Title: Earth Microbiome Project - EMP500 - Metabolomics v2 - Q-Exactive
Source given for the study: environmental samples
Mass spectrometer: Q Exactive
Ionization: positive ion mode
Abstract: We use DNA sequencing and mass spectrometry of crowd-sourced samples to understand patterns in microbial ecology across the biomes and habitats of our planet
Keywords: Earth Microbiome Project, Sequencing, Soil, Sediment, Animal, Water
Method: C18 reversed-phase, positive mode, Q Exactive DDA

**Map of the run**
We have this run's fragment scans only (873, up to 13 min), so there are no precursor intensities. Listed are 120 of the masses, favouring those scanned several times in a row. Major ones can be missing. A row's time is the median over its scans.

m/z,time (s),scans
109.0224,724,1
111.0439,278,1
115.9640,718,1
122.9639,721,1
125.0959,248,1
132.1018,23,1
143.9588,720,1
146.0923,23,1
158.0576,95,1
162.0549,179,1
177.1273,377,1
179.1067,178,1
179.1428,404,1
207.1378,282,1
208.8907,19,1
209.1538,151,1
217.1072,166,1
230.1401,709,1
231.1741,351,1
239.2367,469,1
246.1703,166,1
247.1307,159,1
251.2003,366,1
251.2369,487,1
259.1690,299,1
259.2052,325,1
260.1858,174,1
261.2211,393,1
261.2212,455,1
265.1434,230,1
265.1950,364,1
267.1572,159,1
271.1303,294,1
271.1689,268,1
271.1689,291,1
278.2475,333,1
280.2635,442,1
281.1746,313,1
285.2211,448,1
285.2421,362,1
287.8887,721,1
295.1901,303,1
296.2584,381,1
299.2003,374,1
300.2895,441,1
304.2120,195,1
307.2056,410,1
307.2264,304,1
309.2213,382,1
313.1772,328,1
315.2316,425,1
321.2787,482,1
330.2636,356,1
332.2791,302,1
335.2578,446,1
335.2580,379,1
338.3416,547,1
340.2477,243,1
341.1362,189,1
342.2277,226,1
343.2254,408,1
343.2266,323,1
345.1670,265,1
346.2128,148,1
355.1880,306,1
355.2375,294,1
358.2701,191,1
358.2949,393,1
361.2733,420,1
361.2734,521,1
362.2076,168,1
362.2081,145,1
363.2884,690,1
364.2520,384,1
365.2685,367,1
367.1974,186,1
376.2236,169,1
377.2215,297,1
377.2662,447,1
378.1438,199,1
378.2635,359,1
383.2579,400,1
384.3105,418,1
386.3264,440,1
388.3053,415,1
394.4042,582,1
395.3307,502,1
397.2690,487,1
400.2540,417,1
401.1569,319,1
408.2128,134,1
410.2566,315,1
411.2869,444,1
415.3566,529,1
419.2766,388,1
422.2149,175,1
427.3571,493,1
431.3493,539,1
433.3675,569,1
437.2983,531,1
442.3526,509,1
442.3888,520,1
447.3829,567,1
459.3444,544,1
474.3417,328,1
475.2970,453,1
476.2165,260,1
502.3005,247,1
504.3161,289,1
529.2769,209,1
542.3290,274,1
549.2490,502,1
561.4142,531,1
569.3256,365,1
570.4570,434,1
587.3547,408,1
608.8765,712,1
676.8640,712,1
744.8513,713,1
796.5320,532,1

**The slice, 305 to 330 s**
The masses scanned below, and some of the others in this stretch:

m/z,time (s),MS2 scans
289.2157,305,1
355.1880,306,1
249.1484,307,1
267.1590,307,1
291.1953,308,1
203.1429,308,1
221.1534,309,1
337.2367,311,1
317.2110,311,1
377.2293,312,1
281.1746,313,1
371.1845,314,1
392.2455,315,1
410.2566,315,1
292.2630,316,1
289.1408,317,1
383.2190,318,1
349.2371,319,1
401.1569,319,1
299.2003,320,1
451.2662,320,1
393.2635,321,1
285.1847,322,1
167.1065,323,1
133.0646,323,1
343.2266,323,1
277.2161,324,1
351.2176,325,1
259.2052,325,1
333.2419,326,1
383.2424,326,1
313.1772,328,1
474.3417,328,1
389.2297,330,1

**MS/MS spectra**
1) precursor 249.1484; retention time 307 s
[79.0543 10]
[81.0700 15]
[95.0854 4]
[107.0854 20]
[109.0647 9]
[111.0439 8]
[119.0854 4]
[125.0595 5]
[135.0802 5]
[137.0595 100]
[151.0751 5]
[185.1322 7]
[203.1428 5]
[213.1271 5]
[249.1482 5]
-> Ion formula C15H21O3+; adduct and structure open.
Peaks: 79.0543: C6H7+ loss of C9H14O3; 81.0700: C6H9+ loss of C9H12O3; 107.0854: C8H11+ loss of C7H10O3; 109.0647: C7H9O+ loss of C8H12O2; 111.0439: C6H7O2+ loss of C9H14O; 119.0854: C9H11+ loss of C6H10O3; 125.0595: C7H9O2+ loss of C8H12O; 135.0802: C9H11O+ loss of C6H10O2; 137.0595: C8H9O2+ loss of C7H12O; 151.0751: C9H11O2+ loss of C6H10O; 185.1322: C14H17+ loss of CH2O2 + H2O; 203.1428: C14H19O+ loss of CH2O2; 213.1271: C15H17O+ loss of 2 H2O; 249.1482: C15H21O3+ (precursor)

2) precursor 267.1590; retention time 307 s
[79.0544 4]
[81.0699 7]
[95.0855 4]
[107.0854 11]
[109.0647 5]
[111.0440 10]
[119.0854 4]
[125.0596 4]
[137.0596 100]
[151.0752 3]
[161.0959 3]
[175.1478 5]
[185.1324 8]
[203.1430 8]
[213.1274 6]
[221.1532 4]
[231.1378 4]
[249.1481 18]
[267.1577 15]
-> Ion formula C15H23O4+; adduct and structure open.
Peaks: 81.0699: C6H9+ loss of C9H14O4; 107.0854: C8H11+ loss of C7H12O4; 109.0647: C7H9O+ loss of C8H14O3; 111.0440: C6H7O2+ loss of C9H16O2; 125.0596: C7H9O2+ loss of C8H14O2; 137.0596: C8H9O2+ loss of C7H14O2; 175.1478: C13H19+ loss of C2H4O4; 185.1324: C14H17+; 203.1430: C14H19O+ loss of CH2O2 + H2O; 213.1274: C15H17O+ loss of 3 H2O; 249.1481: C15H21O3+ loss of H2O; 267.1577: C15H23O4+ (precursor)

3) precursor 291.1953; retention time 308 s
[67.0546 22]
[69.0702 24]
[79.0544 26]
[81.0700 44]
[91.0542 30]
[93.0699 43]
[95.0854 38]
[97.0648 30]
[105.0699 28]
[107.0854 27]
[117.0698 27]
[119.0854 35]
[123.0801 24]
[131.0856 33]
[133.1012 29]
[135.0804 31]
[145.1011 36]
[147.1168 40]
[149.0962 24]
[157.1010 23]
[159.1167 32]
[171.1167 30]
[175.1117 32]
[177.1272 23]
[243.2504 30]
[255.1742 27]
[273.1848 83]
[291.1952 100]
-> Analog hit: FA 18:4;O | [M+H-H2O]+ | delta +15.9949 | +O. Ion formula C18H27O3+. Reads as an extra oxygen (hydroxylated or oxidized form). Treat the relationship as a lead only.
Peaks: 67.0546: C5H7+; 69.0702: C5H9+; 79.0544: C6H7+; 81.0700: C6H9+; 91.0542: C7H7+; 93.0699: C7H9+ loss of C11H18O3; 95.0854: C7H11+ loss of C11H16O3; 97.0648: C6H9O+ loss of C12H18O2; 105.0699: C8H9+ loss of C10H18O3; 107.0854: C8H11+ loss of C10H16O3; 117.0698: C9H9+ loss of C9H18O3; 119.0854: C9H11+ loss of C9H16O3; 123.0801: C8H11O+ loss of C10H16O2; 131.0856: C10H11+ loss of C8H16O3; 133.1012: C10H13+ loss of C8H14O3; 135.0804: C9H11O+ loss of C9H16O2; 145.1011: C11H13+ loss of C7H14O3; 147.1168: C11H15+ loss of C7H12O3; 149.0962: C10H13O+ loss of C8H14O2; 157.1010: C12H13+ loss of C6H14O3; 159.1167: C12H15+ loss of C6H12O3; 171.1167: C13H15+ loss of C5H12O3; 175.1117: C12H15O+ loss of C6H12O2; 177.1272: C12H17O+ loss of C6H10O2; 273.1848: C18H25O2+ loss of H2O; 291.1952: C18H27O3+ (precursor)

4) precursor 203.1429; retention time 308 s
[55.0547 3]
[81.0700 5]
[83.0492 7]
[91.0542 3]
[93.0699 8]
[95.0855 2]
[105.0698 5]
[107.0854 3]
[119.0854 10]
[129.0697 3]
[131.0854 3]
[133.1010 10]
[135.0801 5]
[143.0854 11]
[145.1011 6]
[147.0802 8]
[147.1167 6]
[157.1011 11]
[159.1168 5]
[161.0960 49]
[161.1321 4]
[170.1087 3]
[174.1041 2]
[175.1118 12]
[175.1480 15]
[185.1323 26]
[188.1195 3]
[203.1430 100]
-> Ion formula C14H19O+; adduct and structure open.
Peaks: 55.0547: C4H7+ loss of C10H12O; 81.0700: C6H9+ loss of C8H10O; 83.0492: C5H7O+ loss of C9H12; 91.0542: C7H7+ loss of C7H12O; 93.0699: C7H9+ loss of C7H10O; 95.0855: C7H11+ loss of C7H8O; 105.0698: C8H9+ loss of C6H10O; 107.0854: C8H11+ loss of C6H8O; 119.0854: C9H11+ loss of C5H8O; 129.0697: C10H9+ loss of C4H10O; 131.0854: C10H11+ loss of C4H8O; 133.1010: C10H13+ loss of C4H6O; 135.0801: C9H11O+ loss of C5H8; 143.0854: C11H11+ loss of C3H8O; 145.1011: C11H13+ loss of C3H6O; 147.0802: C10H11O+ loss of C4H8; 147.1167: C11H15+ loss of C3H4O; 157.1011: C12H13+ loss of C2H6O; 159.1168: C12H15+ loss of C2H4O; 161.0960: C11H13O+ loss of C3H6; 161.1321: C12H17+ loss of C2H2O; 175.1118: C12H15O+ loss of C2H4; 175.1480: C13H19+ loss of CO; 185.1323: C14H17+ loss of H2O; 203.1430: C14H19O+ (precursor)

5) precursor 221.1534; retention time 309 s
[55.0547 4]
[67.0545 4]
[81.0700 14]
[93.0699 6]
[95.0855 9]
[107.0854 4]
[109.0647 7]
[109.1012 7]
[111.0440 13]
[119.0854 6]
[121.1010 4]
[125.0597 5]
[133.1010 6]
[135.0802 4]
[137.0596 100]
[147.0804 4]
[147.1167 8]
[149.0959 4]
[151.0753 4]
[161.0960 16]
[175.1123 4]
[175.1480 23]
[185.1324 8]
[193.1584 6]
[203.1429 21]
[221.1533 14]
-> Ion formula C14H21O2+; adduct and structure open.
Peaks: 81.0700: C6H9+ loss of C8H12O2; 93.0699: C7H9+ loss of C7H12O2; 95.0855: C7H11+ loss of C7H10O2; 107.0854: C8H11+ loss of C6H10O2; 109.0647: C7H9O+ loss of C7H12O; 109.1012: C8H13+ loss of C6H8O2; 111.0440: C6H7O2+ loss of C8H14; 119.0854: C9H11+ loss of C5H10O2; 125.0597: C7H9O2+ loss of C7H12; 133.1010: C10H13+ loss of C4H8O2; 135.0802: C9H11O+ loss of C5H10O; 137.0596: C8H9O2+ loss of C6H12; 147.0804: C10H11O+ loss of C4H10O; 147.1167: C11H15+ loss of C3H6O2; 149.0959: C10H13O+ loss of C4H8O; 151.0753: C9H11O2+ loss of C5H10; 161.0960: C11H13O+ loss of C3H8O; 175.1480: C13H19+ loss of CH2O2; 185.1324: C14H17+ loss of 2 H2O; 193.1584: C13H21O+ loss of CO; 203.1429: C14H19O+ loss of H2O; 221.1533: C14H21O2+ (precursor)

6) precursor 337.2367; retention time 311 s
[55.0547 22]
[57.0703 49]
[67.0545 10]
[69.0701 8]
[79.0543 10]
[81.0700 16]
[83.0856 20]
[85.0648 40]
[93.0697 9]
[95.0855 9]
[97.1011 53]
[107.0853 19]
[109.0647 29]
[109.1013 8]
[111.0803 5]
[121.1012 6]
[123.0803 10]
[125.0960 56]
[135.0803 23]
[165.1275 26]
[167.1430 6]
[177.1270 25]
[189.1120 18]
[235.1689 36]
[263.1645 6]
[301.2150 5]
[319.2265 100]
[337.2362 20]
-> Ion formula C20H33O4+; adduct and structure open.
Peaks: 55.0547: C4H7+; 57.0703: C4H9+; 67.0545: C5H7+; 69.0701: C5H9+; 79.0543: C6H7+; 81.0700: C6H9+; 83.0856: C6H11+; 85.0648: C5H9O+; 93.0697: C7H9+; 95.0855: C7H11+; 97.1011: C7H13+; 107.0853: C8H11+; 109.0647: C7H9O+; 109.1013: C8H13+; 111.0803: C7H11O+; 121.1012: C9H13+; 123.0803: C8H11O+; 125.0960: C8H13O+; 135.0803: C9H11O+; 165.1275: C11H17O+ loss of C9H16O3; 167.1430: C11H19O+ loss of C9H14O3; 177.1270: C12H17O+ loss of C8H16O3; 189.1120: C9H17O4+ loss of C11H16; 235.1689: C15H23O2+ loss of C5H10O2; 263.1645: C16H23O3+ loss of C4H10O; 319.2265: C20H31O3+ loss of H2O; 337.2362: C20H33O4+ (precursor)

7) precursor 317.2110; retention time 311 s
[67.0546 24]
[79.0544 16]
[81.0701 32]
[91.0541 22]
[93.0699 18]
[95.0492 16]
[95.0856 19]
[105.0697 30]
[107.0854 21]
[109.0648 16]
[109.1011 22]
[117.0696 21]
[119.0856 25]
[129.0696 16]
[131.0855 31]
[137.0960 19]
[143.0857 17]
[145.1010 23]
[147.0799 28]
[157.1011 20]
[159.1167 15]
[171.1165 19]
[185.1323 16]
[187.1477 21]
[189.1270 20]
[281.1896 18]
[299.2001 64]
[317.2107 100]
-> Ion formula C20H29O3+; adduct and structure open.
Peaks: 67.0546: C5H7+; 79.0544: C6H7+; 81.0701: C6H9+; 91.0541: C7H7+; 93.0699: C7H9+; 95.0492: C6H7O+; 95.0856: C7H11+; 105.0697: C8H9+; 107.0854: C8H11+; 109.0648: C7H9O+; 109.1011: C8H13+; 117.0696: C9H9+; 119.0856: C9H11+ loss of C11H18O3; 129.0696: C10H9+ loss of C10H20O3; 131.0855: C10H11+ loss of C10H18O3; 137.0960: C9H13O+ loss of C11H16O2; 143.0857: C11H11+ loss of C9H18O3; 145.1010: C11H13+ loss of C9H16O3; 147.0799: C10H11O+ loss of C10H18O2; 157.1011: C12H13+ loss of C8H16O3; 159.1167: C12H15+ loss of C8H14O3; 171.1165: C13H15+ loss of C7H14O3; 185.1323: C14H17+ loss of C6H12O3; 187.1477: C14H19+ loss of C6H10O3; 189.1270: C13H17O+ loss of C7H12O2; 281.1896: C20H25O+ loss of 2 H2O; 299.2001: C20H27O2+ loss of H2O; 317.2107: C20H29O3+ (precursor)

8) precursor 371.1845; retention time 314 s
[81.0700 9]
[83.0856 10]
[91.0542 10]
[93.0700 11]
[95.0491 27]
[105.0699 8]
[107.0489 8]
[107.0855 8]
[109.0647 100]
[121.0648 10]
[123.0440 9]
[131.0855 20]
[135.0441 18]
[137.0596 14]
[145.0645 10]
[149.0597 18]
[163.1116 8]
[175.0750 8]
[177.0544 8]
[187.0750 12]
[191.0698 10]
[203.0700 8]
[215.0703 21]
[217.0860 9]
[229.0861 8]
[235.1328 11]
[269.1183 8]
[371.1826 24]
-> Ion formula C22H27O5+; adduct and structure open.
Peaks: 81.0700: C6H9+; 83.0856: C6H11+; 91.0542: C7H7+; 93.0700: C7H9+; 95.0491: C6H7O+; 105.0699: C8H9+; 107.0489: C7H7O+; 107.0855: C8H11+; 109.0647: C7H9O+; 121.0648: C8H9O+; 123.0440: C7H7O2+; 131.0855: C10H11+; 135.0441: C8H7O2+; 137.0596: C8H9O2+; 145.0645: C10H9O+; 149.0597: C9H9O2+; 163.1116: C11H15O+; 175.0750: C11H11O2+ loss of C11H16O3; 177.0544: C10H9O3+ loss of C12H18O2; 187.0750: C12H11O2+ loss of C10H16O3; 191.0698: C11H11O3+ loss of C11H16O2; 203.0700: C12H11O3+ loss of C10H16O2; 215.0703: C13H11O3+ loss of C9H16O2; 217.0860: C13H13O3+ loss of C9H14O2; 229.0861: C14H13O3+ loss of C8H14O2; 235.1328: C14H19O3+ loss of C8H8O2; 371.1826: C22H27O5+ (precursor)

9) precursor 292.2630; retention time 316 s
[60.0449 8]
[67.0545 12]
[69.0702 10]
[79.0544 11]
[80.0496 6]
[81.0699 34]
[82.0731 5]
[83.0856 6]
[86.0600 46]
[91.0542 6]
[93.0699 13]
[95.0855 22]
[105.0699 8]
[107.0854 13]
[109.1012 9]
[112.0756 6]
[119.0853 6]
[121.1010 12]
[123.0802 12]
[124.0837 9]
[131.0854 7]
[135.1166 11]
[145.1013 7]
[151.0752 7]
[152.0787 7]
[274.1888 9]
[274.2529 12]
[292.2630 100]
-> Ion formula C19H34NO+; adduct and structure open.
Peaks: 60.0449: C2H6NO+; 67.0545: C5H7+; 69.0702: C5H9+; 79.0544: C6H7+; 80.0496: C5H6N+; 81.0699: C6H9+; 83.0856: C6H11+; 86.0600: C4H8NO+; 91.0542: C7H7+; 93.0699: C7H9+ loss of C12H25NO; 95.0855: C7H11+ loss of C12H23NO; 105.0699: C8H9+ loss of C11H25NO; 107.0854: C8H11+ loss of C11H23NO; 109.1012: C8H13+ loss of C11H21NO; 112.0756: C6H10NO+ loss of C13H24; 119.0853: C9H11+ loss of C10H23NO; 121.1010: C9H13+ loss of C10H21NO; 123.0802: C8H11O+ loss of C11H23N; 131.0854: C10H11+; 135.1166: C10H15+ loss of C9H19NO; 145.1013: C11H13+; 274.2529: C19H32N+ loss of H2O; 292.2630: C19H34NO+ (precursor)

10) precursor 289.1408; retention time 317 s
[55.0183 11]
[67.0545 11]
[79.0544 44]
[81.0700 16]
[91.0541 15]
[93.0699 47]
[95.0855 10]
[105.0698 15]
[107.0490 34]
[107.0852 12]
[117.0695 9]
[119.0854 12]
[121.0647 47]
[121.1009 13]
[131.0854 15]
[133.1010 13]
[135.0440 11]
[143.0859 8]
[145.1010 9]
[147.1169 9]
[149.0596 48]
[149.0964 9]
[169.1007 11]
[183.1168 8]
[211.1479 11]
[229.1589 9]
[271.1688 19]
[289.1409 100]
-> Ion formula C15H22NaO4+; adduct and structure open. Another ion of the same compound would help confirm this.
Peaks: 55.0183: C3H3O+; 67.0545: C5H7+; 79.0544: C6H7+; 81.0700: C6H9+; 91.0541: C7H7+ loss of C8H15NaO4; 93.0699: C7H9+ loss of C8H13NaO4; 95.0855: C7H11+ loss of C8H11NaO4; 105.0698: C8H9+ loss of C7H13NaO4; 107.0490: C7H7O+ loss of C8H15NaO3; 107.0852: C8H11+ loss of C7H11NaO4; 117.0695: C9H9+ loss of C6H13NaO4; 119.0854: C9H11+ loss of C6H11NaO4; 121.0647: C8H9O+ loss of C7H13NaO3; 121.1009: C9H13+ loss of C6H9NaO4; 131.0854: C10H11+ loss of C5H11NaO4; 133.1010: C10H13+ loss of C5H9NaO4; 135.0440: C8H7O2+ loss of C7H15NaO2; 143.0859: C11H11+; 145.1010: C11H13+ loss of C4H9NaO4; 147.1169: C11H15+ loss of C4H7NaO4; 149.0596: C9H9O2+ loss of C6H13NaO2; 149.0964: C10H13O+ loss of C5H9NaO3; 169.1007: C13H13+; 183.1168: C14H15+; 289.1409: C15H22NaO4+ (precursor)

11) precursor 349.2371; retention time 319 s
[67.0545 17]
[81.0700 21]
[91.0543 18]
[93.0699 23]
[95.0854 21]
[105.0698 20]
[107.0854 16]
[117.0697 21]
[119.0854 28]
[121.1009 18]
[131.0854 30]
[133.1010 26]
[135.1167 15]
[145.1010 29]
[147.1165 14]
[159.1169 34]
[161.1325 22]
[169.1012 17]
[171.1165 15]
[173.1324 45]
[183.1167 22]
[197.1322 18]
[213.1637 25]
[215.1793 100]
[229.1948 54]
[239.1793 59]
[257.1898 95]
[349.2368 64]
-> Ion formula C21H33O4+; adduct and structure open.
Peaks: 67.0545: C5H7+; 81.0700: C6H9+; 91.0543: C7H7+; 93.0699: C7H9+; 95.0854: C7H11+; 105.0698: C8H9+; 107.0854: C8H11+; 117.0697: C9H9+; 119.0854: C9H11+; 121.1009: C9H13+; 131.0854: C10H11+; 133.1010: C10H13+; 135.1167: C10H15+; 145.1010: C11H13+; 147.1165: C11H15+; 159.1169: C12H15+ loss of C9H18O4; 161.1325: C12H17+ loss of C9H16O4; 169.1012: C13H13+; 171.1165: C13H15+ loss of C8H18O4; 173.1324: C13H17+ loss of C8H16O4; 183.1167: C14H15+; 213.1637: C16H21+ loss of C5H12O4; 215.1793: C16H23+ loss of C5H10O4; 229.1948: C17H25+ loss of C4H8O4; 239.1793: C18H23+; 257.1898: C18H25O+ loss of C3H8O3; 349.2368: C21H33O4+ (precursor)

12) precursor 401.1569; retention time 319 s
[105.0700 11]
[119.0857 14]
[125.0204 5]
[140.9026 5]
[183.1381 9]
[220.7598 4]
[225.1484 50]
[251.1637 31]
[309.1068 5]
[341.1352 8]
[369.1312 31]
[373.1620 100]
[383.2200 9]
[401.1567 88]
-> Likely formula C20H26O7 ([M+Na]+, ion C20H26NaO7+).
Peaks: 105.0700: C8H9+; 119.0857: C9H11+; 125.0204: C4H6NaO3+; 183.1381: C11H19O2+; 225.1484: C13H21O3+ loss of C7H5NaO4; 251.1637: C15H23O3+ loss of C5H3NaO4; 341.1352: C18H22NaO5+ loss of C2H4O2; 369.1312: C19H22NaO6+ loss of CH4O; 373.1620: C19H26NaO6+ loss of CO; 401.1567: C20H26NaO7+ (precursor)

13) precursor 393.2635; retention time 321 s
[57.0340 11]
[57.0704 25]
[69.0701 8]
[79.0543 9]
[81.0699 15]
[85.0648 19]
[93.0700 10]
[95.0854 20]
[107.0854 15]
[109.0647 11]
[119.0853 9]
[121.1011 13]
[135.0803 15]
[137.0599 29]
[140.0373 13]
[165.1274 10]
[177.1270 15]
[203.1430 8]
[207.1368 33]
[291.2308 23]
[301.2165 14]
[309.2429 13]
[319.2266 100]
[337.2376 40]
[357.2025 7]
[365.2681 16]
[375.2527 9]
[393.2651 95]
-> Ion formula C23H37O5+; adduct and structure open.
Peaks: 57.0340: C3H5O+; 57.0704: C4H9+; 69.0701: C5H9+; 79.0543: C6H7+; 81.0699: C6H9+; 85.0648: C5H9O+; 93.0700: C7H9+; 95.0854: C7H11+; 107.0854: C8H11+; 109.0647: C7H9O+; 119.0853: C9H11+; 121.1011: C9H13+; 135.0803: C9H11O+; 137.0599: C8H9O2+; 165.1274: C11H17O+; 177.1270: C12H17O+; 203.1430: C14H19O+ loss of C9H18O4; 207.1368: C13H19O2+ loss of C10H18O3; 291.2308: C19H31O2+ loss of C4H6O3; 301.2165: C20H29O2+ loss of C3H8O3; 309.2429: C19H33O3+ loss of C4H4O2; 319.2266: C20H31O3+ loss of C3H6O2; 337.2376: C20H33O4+ loss of C3H4O; 365.2681: C22H37O4+ loss of CO; 375.2527: C23H35O4+ loss of H2O; 393.2651: C23H37O5+ (precursor)

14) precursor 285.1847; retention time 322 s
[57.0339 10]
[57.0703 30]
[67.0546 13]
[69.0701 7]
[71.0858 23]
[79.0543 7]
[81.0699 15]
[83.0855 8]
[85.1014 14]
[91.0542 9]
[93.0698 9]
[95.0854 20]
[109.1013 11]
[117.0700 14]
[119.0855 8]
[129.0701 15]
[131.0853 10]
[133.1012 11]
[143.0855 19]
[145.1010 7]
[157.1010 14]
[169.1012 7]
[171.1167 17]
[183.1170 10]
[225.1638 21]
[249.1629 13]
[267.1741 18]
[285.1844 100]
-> Ion formula C19H25O2+; adduct and structure open. Possibly formed in the source.
Peaks: 57.0339: C3H5O+; 57.0703: C4H9+; 67.0546: C5H7+; 69.0701: C5H9+; 71.0858: C5H11+; 79.0543: C6H7+; 81.0699: C6H9+; 83.0855: C6H11+; 85.1014: C6H13+; 91.0542: C7H7+ loss of C12H18O2; 93.0698: C7H9+ loss of C12H16O2; 95.0854: C7H11+ loss of C12H14O2; 109.1013: C8H13+ loss of C11H12O2; 117.0700: C9H9+ loss of C10H16O2; 119.0855: C9H11+ loss of C10H14O2; 129.0701: C10H9+ loss of C9H16O2; 131.0853: C10H11+ loss of C9H14O2; 133.1012: C10H13+ loss of C9H12O2; 143.0855: C11H11+ loss of C8H14O2; 145.1010: C11H13+ loss of C8H12O2; 157.1010: C12H13+ loss of C7H12O2; 169.1012: C13H13+ loss of C6H12O2; 171.1167: C13H15+ loss of C6H10O2; 183.1170: C14H15+ loss of C5H10O2; 225.1638: C17H21+ loss of C2H4O2; 249.1629: C19H21+ loss of 2 H2O; 267.1741: C19H23O+ loss of H2O; 285.1844: C19H25O2+ (precursor)

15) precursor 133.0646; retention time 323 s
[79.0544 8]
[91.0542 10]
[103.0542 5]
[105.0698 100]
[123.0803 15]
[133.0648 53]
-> Ion formula C9H9O+; adduct and structure open. Class: Benzene and substituted derivatives.
Peaks: 79.0544: C6H7+ loss of C3H2O; 91.0542: C7H7+ loss of C2H2O; 103.0542: C8H7+ loss of CH2O; 105.0698: C8H9+ loss of CO; 133.0648: C9H9O+ (precursor)

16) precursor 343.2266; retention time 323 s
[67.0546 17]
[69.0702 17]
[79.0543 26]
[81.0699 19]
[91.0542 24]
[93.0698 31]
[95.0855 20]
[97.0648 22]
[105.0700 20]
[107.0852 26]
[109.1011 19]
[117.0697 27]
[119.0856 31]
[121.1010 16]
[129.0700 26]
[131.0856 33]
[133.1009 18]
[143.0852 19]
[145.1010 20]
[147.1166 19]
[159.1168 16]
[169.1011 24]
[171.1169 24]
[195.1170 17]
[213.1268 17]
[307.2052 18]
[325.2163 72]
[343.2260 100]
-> Ion formula C22H31O3+; adduct and structure open.
Peaks: 67.0546: C5H7+; 69.0702: C5H9+; 79.0543: C6H7+; 81.0699: C6H9+; 91.0542: C7H7+; 93.0698: C7H9+; 95.0855: C7H11+; 97.0648: C6H9O+; 105.0700: C8H9+; 107.0852: C8H11+; 109.1011: C8H13+; 117.0697: C9H9+; 119.0856: C9H11+; 121.1010: C9H13+; 129.0700: C10H9+; 131.0856: C10H11+; 133.1009: C10H13+; 143.0852: C11H11+; 145.1010: C11H13+ loss of C11H18O3; 147.1166: C11H15+ loss of C11H16O3; 159.1168: C12H15+ loss of C10H16O3; 169.1011: C13H13+ loss of C9H18O3; 171.1169: C13H15+ loss of C9H16O3; 195.1170: C15H15+ loss of C7H16O3; 213.1268: C15H17O+ loss of C7H14O2; 307.2052: C22H27O+ loss of 2 H2O; 325.2163: C22H29O2+ loss of H2O; 343.2260: C22H31O3+ (precursor)

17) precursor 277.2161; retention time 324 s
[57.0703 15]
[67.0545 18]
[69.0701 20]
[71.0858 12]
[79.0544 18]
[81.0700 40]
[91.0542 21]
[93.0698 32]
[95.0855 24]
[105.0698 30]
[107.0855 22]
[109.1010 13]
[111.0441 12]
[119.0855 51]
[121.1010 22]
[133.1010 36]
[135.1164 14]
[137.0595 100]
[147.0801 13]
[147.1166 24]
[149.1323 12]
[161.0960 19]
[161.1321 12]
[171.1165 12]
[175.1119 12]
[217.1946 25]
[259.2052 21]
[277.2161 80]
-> Ion formula C18H29O2+; adduct and structure open. Class: Fatty Acyls.
Peaks: 57.0703: C4H9+; 67.0545: C5H7+; 69.0701: C5H9+; 71.0858: C5H11+; 79.0544: C6H7+ loss of C12H22O2; 81.0700: C6H9+ loss of C12H20O2; 91.0542: C7H7+ loss of C11H22O2; 93.0698: C7H9+ loss of C11H20O2; 95.0855: C7H11+ loss of C11H18O2; 105.0698: C8H9+ loss of C10H20O2; 107.0855: C8H11+ loss of C10H18O2; 109.1010: C8H13+ loss of C10H16O2; 111.0441: C6H7O2+ loss of C12H22; 119.0855: C9H11+ loss of C9H18O2; 121.1010: C9H13+ loss of C9H16O2; 133.1010: C10H13+ loss of C8H16O2; 135.1164: C10H15+ loss of C8H14O2; 137.0595: C8H9O2+ loss of C10H20; 147.0801: C10H11O+ loss of C8H18O; 147.1166: C11H15+ loss of C7H14O2; 149.1323: C11H17+ loss of C7H12O2; 161.0960: C11H13O+ loss of C7H16O; 161.1321: C12H17+ loss of C6H12O2; 175.1119: C12H15O+ loss of C6H14O; 217.1946: C16H25+ loss of C2H4O2; 259.2052: C18H27O+ loss of H2O; 277.2161: C18H29O2+ (precursor)

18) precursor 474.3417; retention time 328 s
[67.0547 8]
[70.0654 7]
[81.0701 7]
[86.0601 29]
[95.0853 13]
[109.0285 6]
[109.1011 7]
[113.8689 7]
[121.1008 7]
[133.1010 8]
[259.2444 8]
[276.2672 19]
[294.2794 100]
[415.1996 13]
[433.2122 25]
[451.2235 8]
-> Tentative composition C25H48NO7+.
Peaks: 67.0547: C5H7+; 70.0654: C4H8N+; 81.0701: C6H9+; 86.0601: C4H8NO+; 95.0853: C7H11+; 109.0285: C6H5O2+; 109.1011: C8H13+; 121.1008: C9H13+; 133.1010: C10H13+; 294.2794: C19H36NO+ loss of C6H12O6

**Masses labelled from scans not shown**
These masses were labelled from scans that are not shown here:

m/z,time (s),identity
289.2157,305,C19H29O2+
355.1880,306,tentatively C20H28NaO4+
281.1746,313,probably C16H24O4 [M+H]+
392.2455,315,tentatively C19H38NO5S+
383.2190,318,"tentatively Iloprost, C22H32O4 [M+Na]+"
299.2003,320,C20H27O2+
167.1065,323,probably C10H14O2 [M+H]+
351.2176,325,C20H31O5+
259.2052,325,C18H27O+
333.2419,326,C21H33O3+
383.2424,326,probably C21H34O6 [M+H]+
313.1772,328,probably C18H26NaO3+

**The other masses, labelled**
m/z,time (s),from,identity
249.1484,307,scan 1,C15H21O3+
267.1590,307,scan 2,C15H23O4+
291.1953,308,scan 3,C18H27O3+
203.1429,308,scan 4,C14H19O+
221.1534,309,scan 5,C14H21O2+
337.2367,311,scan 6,C20H33O4+
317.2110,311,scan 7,C20H29O3+
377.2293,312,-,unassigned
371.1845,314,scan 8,C22H27O5+
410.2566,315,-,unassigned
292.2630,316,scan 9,C19H34NO+
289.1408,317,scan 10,probably C15H22NaO4+
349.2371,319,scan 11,C21H33O4+
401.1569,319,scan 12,probably C20H26O7 [M+Na]+
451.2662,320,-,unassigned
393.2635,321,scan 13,C23H37O5+
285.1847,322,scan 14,C19H25O2+
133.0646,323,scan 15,C9H9O+
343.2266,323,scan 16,C22H31O3+
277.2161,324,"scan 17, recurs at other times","C18H29O2+ (perhaps background, or a peak's tail)"
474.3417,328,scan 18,tentatively C25H48NO7+
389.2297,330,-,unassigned